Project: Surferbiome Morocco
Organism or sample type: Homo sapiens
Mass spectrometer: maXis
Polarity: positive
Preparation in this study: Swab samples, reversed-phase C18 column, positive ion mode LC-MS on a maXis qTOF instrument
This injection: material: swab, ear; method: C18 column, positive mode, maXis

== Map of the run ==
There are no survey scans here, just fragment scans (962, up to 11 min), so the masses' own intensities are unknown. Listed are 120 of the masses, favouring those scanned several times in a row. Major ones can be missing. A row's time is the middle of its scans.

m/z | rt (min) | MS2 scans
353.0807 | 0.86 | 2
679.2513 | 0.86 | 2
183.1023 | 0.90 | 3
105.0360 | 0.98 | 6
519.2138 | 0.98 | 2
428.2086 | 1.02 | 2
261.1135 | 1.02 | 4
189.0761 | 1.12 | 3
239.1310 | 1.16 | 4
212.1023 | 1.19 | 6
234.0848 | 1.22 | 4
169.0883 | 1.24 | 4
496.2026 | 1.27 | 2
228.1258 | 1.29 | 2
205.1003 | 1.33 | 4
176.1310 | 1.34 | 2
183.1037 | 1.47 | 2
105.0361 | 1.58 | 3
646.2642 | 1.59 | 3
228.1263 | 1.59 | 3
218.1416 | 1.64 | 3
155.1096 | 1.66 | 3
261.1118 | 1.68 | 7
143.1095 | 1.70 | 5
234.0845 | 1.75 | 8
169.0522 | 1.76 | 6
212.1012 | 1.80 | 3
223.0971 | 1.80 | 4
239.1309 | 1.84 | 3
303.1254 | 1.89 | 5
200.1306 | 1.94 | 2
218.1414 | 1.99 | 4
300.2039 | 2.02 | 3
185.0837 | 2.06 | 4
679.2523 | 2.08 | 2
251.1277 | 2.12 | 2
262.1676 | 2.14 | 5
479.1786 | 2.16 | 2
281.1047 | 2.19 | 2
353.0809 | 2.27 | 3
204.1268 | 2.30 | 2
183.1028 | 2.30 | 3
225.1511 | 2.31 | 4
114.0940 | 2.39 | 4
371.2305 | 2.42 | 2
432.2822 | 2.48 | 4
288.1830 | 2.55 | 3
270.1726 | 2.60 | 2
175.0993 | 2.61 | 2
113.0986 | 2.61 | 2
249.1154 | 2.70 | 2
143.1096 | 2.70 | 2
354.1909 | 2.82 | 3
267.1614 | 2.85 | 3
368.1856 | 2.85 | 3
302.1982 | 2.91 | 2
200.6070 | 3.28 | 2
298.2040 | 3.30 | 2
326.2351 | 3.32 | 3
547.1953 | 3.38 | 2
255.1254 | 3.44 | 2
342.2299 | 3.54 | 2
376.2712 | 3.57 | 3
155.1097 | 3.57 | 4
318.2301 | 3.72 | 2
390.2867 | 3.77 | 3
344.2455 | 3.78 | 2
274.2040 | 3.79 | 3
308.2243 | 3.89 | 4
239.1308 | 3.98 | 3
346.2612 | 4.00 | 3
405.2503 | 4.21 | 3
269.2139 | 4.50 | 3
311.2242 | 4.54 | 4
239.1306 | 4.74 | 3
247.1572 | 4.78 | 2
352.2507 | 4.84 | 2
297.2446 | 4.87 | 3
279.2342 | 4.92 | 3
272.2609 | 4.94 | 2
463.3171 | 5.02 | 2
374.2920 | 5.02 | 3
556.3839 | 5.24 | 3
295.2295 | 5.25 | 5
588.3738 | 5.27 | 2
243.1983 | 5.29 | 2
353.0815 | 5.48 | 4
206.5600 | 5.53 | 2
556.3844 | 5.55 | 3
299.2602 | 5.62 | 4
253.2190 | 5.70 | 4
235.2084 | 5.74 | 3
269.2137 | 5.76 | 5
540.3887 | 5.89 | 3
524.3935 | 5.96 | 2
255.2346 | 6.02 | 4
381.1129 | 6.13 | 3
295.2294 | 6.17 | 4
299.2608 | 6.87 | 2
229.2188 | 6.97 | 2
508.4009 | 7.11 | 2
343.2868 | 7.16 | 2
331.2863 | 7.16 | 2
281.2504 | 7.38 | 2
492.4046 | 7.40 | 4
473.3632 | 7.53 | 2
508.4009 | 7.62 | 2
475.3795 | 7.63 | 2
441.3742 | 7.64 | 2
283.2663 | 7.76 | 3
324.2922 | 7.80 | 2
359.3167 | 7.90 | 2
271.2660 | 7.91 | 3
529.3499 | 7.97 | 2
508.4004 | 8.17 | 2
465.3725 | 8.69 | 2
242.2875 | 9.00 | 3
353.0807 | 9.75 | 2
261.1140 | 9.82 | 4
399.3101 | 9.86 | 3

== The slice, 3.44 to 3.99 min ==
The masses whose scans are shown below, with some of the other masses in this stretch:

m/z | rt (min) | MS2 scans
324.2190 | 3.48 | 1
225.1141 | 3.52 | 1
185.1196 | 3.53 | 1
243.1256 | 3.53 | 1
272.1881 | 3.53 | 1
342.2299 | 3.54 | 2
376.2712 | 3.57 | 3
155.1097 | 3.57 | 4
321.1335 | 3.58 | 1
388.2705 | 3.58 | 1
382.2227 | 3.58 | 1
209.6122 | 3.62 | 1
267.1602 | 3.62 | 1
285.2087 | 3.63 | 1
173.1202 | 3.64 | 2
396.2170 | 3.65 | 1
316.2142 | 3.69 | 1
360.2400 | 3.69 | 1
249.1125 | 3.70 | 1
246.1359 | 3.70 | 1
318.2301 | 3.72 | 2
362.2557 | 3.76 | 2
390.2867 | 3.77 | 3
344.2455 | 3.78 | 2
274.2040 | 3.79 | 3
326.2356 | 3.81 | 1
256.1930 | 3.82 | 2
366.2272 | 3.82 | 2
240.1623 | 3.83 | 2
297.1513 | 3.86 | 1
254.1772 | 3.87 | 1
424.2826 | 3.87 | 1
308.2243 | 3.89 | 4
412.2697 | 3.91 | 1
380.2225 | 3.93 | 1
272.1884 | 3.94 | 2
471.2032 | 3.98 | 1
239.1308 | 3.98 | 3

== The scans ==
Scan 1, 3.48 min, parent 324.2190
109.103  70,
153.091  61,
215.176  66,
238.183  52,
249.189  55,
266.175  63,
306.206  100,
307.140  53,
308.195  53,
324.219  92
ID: Tentative composition C18H30NO4+.

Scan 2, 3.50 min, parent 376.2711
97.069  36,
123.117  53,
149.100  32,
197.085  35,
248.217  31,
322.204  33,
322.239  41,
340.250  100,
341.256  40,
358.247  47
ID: Tentative composition C19H38NO6+. This scan alone may not settle the call.

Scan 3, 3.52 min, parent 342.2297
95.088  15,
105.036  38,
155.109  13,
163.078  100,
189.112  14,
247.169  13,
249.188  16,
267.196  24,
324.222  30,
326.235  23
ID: Tentative composition C18H32NO5+. Estimated probability 0.81.
Annotated peaks:
  95.088 C7H11+
  105.036 C7H5O+
  155.109 C9H15O2+
  163.078 C10H11O2+
  189.112 C9H17O4+
  247.169 C16H23O2+
  249.188 C16H25O2+ loss of C2H7NO3
  267.196 C16H27O3+ loss of C2H5NO2
  324.222 C18H30NO4+ loss of H2O

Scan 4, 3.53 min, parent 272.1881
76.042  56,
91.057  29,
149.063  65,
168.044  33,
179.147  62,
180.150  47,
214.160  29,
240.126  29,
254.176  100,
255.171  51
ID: Tentative composition C14H26NO4+. Some main peaks are unassigned, so the spectrum may be mixed.

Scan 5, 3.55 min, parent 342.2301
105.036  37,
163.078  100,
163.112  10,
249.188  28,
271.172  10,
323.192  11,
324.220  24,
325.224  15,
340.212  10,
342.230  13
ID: Tentative composition C18H32NO5+. Estimated probability 0.81.
Annotated peaks:
  105.036 C7H5O+
  163.078 C10H11O2+
  163.112 C11H15O+
  249.188 C16H25O2+ loss of C2H7NO3
  271.172 C18H23O2+
  324.220 C18H30NO4+ loss of H2O
  342.230 precursor

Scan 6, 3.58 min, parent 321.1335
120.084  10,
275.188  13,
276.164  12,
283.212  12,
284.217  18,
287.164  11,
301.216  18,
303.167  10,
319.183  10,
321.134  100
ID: Tentative composition C17H21O6+. This spectrum alone may not be enough to confirm it.

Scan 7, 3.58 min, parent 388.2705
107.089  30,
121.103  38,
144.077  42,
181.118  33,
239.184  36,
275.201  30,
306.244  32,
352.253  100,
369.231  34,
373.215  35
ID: Small ions: 121.103 C9H13+. No formula scored well. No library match.

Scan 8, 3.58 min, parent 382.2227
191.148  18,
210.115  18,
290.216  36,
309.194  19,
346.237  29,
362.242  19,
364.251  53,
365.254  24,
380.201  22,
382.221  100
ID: No formula scored well. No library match.

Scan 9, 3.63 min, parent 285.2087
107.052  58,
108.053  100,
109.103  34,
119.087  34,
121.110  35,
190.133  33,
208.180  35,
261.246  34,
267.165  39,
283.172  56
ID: Small ions: 109.103 C8H13+. No formula scored well. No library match.

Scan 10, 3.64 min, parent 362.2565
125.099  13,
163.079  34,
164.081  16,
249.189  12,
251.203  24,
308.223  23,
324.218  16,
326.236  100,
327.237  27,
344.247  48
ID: Tentative composition C18H36NO6+. Estimated probability 0.59.
Annotated peaks:
  125.099 C8H13O+
  249.189 C16H25O2+
  251.203 C16H27O2+
  308.223 C18H30NO3+ loss of 3 H2O
  326.236 C18H32NO4+ loss of 2 H2O
  344.247 C18H34NO5+ loss of H2O
Ranked candidates for C18H35NO6 [M+H]+:
  13% Broussonetine E, O=C(CCCO)CCCCCCCCC(O)C1NC(CO)C(O)C1O
  9% Broussonetine F, O=C(CCCCO)CCCCCCCC(O)C1NC(CO)C(O)C1O
  78% something else

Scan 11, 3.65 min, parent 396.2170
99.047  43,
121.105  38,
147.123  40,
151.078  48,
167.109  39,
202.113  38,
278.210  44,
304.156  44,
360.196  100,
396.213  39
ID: Losses from the precursor: 2 H2O to 360.196. No formula scored well. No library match.

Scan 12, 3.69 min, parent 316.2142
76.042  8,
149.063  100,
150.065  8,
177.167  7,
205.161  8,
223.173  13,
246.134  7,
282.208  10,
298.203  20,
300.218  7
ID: Tentative composition C16H30NO5+. Estimated probability 0.57.
Annotated peaks:
  76.042 C2H6NO2+
  149.063 C9H9O2+
  177.167 C13H21+
  205.161 C14H21O+
  223.173 C14H23O2+ loss of C2H7NO3
  246.134 C11H20NO5+ loss of C5H10
  298.203 C16H28NO4+ loss of H2O

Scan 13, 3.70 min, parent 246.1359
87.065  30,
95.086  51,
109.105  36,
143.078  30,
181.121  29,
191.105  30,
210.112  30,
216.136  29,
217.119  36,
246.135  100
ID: No formula scored well. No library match.

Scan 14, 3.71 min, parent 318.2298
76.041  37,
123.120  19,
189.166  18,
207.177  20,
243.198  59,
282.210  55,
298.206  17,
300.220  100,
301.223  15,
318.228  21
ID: Tentative composition C16H32NO5+. Estimated probability 0.75.
Annotated peaks:
  76.041 C2H6NO2+
  123.120 C9H15+
  189.166 C14H21+
  207.177 C14H23O+
  243.198 C14H27O3+ loss of C2H5NO2
  282.210 C16H28NO3+ loss of 2 H2O
  300.220 C16H30NO4+ loss of H2O
  318.228 precursor

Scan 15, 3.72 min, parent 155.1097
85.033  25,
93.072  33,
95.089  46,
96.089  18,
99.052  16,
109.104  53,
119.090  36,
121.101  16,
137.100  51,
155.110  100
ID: Losses from the precursor: H2O to 137.100, CH2O2 to 109.104, C2H4O2 to 95.089. Small ions: 93.072 C7H9+. No formula scored well. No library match.

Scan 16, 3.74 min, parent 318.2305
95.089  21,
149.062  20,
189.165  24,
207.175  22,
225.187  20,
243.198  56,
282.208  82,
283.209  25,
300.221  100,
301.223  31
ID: Tentative composition C16H32NO5+. Estimated probability 0.59.
Annotated peaks:
  149.062 C9H9O2+
  189.165 C14H21+
  207.175 C14H23O+
  225.187 C14H25O2+ loss of C2H7NO3
  243.198 C14H27O3+ loss of C2H5NO2
  282.208 C16H28NO3+ loss of 2 H2O
  300.221 C16H30NO4+ loss of H2O

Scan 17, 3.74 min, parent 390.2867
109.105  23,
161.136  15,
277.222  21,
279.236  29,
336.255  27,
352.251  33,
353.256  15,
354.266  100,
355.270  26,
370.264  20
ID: Tentative composition C20H40NO6+. Estimated probability 0.54.
Annotated peaks:
  279.236 C18H31O2+
  336.255 C20H34NO3+ loss of 3 H2O
  354.266 C20H36NO4+ loss of 2 H2O
Ranked candidates for C20H39NO6 [M+H]+:
  15% sphingofungin B, CCCCCCC(O)CCCCCCC=CC(O)C(O)C(O)C(N)C(=O)O
  85% something else

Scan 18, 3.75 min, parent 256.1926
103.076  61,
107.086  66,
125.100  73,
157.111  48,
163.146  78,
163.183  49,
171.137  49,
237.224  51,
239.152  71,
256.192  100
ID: Tentative composition C14H26NO3+.

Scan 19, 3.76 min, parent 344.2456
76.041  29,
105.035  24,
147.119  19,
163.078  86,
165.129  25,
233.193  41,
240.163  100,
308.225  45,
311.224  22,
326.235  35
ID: Tentative composition C18H34NO5+. Estimated probability 0.81.
Annotated peaks:
  76.041 C2H6NO2+
  105.035 C7H5O+
  147.119 C11H15+
  163.078 C10H11O2+
  165.129 C11H17O+
  233.193 C16H25O+
  240.163 C13H22NO3+
  308.225 C18H30NO3+ loss of 2 H2O
  326.235 C18H32NO4+ loss of H2O

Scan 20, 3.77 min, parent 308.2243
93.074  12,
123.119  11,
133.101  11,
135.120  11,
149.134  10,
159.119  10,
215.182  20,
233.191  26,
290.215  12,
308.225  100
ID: Composition C18H30NO3+; not identified further.

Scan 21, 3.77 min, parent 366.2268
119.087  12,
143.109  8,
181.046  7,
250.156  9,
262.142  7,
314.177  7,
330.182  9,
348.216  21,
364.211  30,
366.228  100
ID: Tentative composition C18H33NNaO5+. Another ion of the same compound would help confirm this. Estimated probability 0.79.
Annotated peaks:
  119.087 C9H11+
  143.109 C8H15O2+
  262.142 C13H21NNaO3+
  348.216 C18H31NNaO4+ loss of H2O
  366.228 precursor

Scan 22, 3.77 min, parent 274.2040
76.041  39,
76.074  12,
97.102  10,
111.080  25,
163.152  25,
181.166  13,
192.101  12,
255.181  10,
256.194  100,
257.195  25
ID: Likely formula C14H27NO4 ([M+H]+, ion C14H28NO4+). Estimated probability 0.71.
Annotated peaks:
  76.041 C2H6NO2+
  97.102 C7H13+
  111.080 C7H11O+
  256.194 C14H26NO3+ loss of H2O
Ranked candidates for C14H27NO4 [M+H]+:
  8% 2-(9-hydroxydodecanoylamino)acetic acid, CCCC(O)CCCCCCCC(=O)NCC(=O)O
  6% 2-(10-hydroxydodecanoylamino)acetic acid, CCC(O)CCCCCCCCC(=O)NCC(=O)O
  5% 3-hydroxylauroyl glycine, CCCCCCCCCC(O)CC(=O)NCC(=O)O (in silico)
  81% something else

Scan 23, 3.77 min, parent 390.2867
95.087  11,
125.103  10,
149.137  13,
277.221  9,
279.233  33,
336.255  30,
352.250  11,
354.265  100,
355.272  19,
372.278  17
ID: Tentative composition C20H40NO6+. Estimated probability 0.81.
Annotated peaks:
  95.087 C7H11+
  277.221 C18H29O2+
  279.233 C18H31O2+
  336.255 C20H34NO3+ loss of 3 H2O
  354.265 C20H36NO4+ loss of 2 H2O
  372.278 C20H38NO5+ loss of H2O
Ranked candidates for C20H39NO6 [M+H]+:
  17% sphingofungin B, CCCCCCC(O)CCCCCCC=CC(O)C(O)C(O)C(N)C(=O)O
  83% something else

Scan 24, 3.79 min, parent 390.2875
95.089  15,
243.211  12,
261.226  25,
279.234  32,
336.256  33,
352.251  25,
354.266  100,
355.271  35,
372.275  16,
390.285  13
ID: Tentative composition C20H40NO6+. Estimated probability 0.59.
Annotated peaks:
  243.211 C18H27+
  261.226 C18H29O+
  279.234 C18H31O2+
  336.256 C20H34NO3+ loss of 3 H2O
  354.266 C20H36NO4+ loss of 2 H2O
  372.275 C20H38NO5+ loss of H2O
  390.285 precursor
Ranked candidates for C20H39NO6 [M+H]+:
  38% sphingofungin B, CCCCCCC(O)CCCCCCC=CC(O)C(O)C(O)C(N)C(=O)O
  62% something else

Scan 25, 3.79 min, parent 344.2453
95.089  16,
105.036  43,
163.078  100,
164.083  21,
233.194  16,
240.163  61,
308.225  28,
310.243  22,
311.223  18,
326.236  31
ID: Tentative composition C18H34NO5+. Estimated probability 0.81.
Annotated peaks:
  105.036 C7H5O+
  163.078 C10H11O2+
  233.194 C16H25O+
  240.163 C13H22NO3+
  308.225 C18H30NO3+ loss of 2 H2O
  326.236 C18H32NO4+ loss of H2O

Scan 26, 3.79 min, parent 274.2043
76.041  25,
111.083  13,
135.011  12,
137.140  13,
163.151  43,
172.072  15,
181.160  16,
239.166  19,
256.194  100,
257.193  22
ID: Tentative composition C14H28NO4+. Estimated probability 0.59.
Annotated peaks:
  76.041 C2H6NO2+
  111.083 C7H11O+
  163.151 C12H19+
  181.160 C12H21O+ loss of C2H7NO3
  239.166 C14H23O3+ loss of H2O + NH3
  256.194 C14H26NO3+ loss of H2O
Ranked candidates for C14H27NO4 [M+H]+:
  11% 2-(12-hydroxydodecanoylamino)acetic acid, O=C(O)CNC(=O)CCCCCCCCCCCO
  5% 2-(10-hydroxydodecanoylamino)acetic acid, CCC(O)CCCCCCCCC(=O)NCC(=O)O
  5% 2-(9-hydroxydodecanoylamino)acetic acid, CCCC(O)CCCCCCCC(=O)NCC(=O)O
  4% 2-(11-hydroxydodecanoylamino)acetic acid, CC(O)CCCCCCCCCC(=O)NCC(=O)O
  75% something else

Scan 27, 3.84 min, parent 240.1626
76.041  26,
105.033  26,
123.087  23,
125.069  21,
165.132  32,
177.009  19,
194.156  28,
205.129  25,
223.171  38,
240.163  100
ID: Tentative composition C13H22NO3+. This scan alone may not settle the call. Some main peaks are unassigned, so the spectrum may be mixed.

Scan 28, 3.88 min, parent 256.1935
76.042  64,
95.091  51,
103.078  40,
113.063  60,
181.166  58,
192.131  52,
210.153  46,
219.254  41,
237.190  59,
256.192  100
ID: Tentative composition C14H26NO3+. This scan alone may not settle the call. Some main peaks are unassigned, so the spectrum may be mixed.

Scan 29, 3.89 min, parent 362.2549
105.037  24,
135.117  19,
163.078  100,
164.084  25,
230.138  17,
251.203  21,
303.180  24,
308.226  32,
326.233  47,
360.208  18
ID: Tentative composition C18H36NO6+. Another ion of the same compound would help confirm this.

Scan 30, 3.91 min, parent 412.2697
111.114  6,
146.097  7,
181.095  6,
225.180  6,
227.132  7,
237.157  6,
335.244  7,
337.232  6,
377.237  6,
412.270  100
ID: Tentative composition C20H39NNaO6+. Another ion of the same compound would help confirm this.

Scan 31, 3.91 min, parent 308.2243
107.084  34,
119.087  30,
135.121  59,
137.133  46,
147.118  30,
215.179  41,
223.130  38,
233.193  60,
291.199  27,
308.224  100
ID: Tentative composition C18H30NO3+.

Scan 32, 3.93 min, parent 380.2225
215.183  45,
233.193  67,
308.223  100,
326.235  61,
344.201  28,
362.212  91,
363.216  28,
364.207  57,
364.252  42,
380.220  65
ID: Losses from the precursor: H2O to 362.212, 2 H2O to 344.201. No formula scored well. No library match.

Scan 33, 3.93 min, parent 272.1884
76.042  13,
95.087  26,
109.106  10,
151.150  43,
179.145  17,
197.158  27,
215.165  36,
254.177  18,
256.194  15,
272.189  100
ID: Likely formula C14H25NO4 ([M+H]+, ion C14H26NO4+). Estimated probability 0.75.
Annotated peaks:
  76.042 C2H6NO2+
  95.087 C7H11+
  151.150 C11H19+
  179.145 C12H19O+ loss of C2H7NO3
  215.165 C12H23O3+ loss of C2H3NO
  254.177 C14H24NO3+ loss of H2O
  272.189 precursor
Ranked candidates for C14H25NO4 [M+H]+:
  18% 2-(12-oxododecanoylamino)acetic acid, O=CCCCCCCCCCCC(=O)NCC(=O)O
  5% CC(=O)CCCCCCCCCC(=O)NCC(=O)O (in silico)
  77% something else

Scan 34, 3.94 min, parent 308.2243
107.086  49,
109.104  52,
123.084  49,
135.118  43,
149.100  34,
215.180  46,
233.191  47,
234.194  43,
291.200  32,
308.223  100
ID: Tentative composition C18H30NO3+.

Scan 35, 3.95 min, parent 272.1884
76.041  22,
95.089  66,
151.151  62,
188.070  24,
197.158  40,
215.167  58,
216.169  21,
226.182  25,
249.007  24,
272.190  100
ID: Tentative composition C14H26NO4+. This scan alone may not settle the call. Some main peaks are unassigned, so the spectrum may be mixed.

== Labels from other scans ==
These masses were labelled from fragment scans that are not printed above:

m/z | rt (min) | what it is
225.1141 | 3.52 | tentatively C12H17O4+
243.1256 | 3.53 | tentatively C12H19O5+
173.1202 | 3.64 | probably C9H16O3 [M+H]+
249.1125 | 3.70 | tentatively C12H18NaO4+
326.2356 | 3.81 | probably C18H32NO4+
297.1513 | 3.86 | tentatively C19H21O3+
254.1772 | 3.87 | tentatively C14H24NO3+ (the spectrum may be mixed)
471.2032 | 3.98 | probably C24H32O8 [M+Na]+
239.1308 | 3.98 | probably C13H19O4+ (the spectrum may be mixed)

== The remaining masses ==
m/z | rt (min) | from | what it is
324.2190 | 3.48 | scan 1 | tentatively C18H30NO4+
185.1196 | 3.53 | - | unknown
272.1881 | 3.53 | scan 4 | tentatively C14H26NO4+ (the spectrum may be mixed)
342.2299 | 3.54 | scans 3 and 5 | tentatively C18H32NO5+
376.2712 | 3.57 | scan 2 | tentatively C19H38NO6+
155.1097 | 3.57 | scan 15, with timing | probably [M+H-H2O]+ of the molecule that gives 173.1202 (C9H16O3)
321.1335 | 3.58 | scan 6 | tentatively C17H21O6+
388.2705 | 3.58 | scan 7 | unknown
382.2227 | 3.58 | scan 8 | unknown
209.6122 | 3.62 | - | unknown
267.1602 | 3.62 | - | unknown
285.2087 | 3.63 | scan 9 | unknown
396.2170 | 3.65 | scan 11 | unknown
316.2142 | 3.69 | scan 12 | tentatively C16H30NO5+
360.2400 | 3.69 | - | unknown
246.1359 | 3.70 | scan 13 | unknown
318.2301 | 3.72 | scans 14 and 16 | tentatively C16H32NO5+
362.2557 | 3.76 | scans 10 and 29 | tentatively C18H36NO6+
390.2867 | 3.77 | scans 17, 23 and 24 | tentatively C20H40NO6+
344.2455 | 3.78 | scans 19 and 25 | tentatively C18H34NO5+
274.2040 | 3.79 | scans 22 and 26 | probably C14H27NO4 [M+H]+
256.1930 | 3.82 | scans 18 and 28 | tentatively C14H26NO3+
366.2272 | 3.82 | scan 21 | tentatively C18H33NNaO5+
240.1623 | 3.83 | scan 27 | tentatively C13H22NO3+ (the spectrum may be mixed)
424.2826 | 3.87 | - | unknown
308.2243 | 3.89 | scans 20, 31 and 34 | probably C18H30NO3+
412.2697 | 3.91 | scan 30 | tentatively C20H39NNaO6+
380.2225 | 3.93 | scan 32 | unknown
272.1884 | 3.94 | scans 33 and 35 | probably C14H25NO4 [M+H]+

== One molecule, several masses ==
- At 3.64 min, 2 masses probably come from one molecule, C9H16O3: 173.1202 [M+H]+ and 155.1097 [M+H-H2O]+.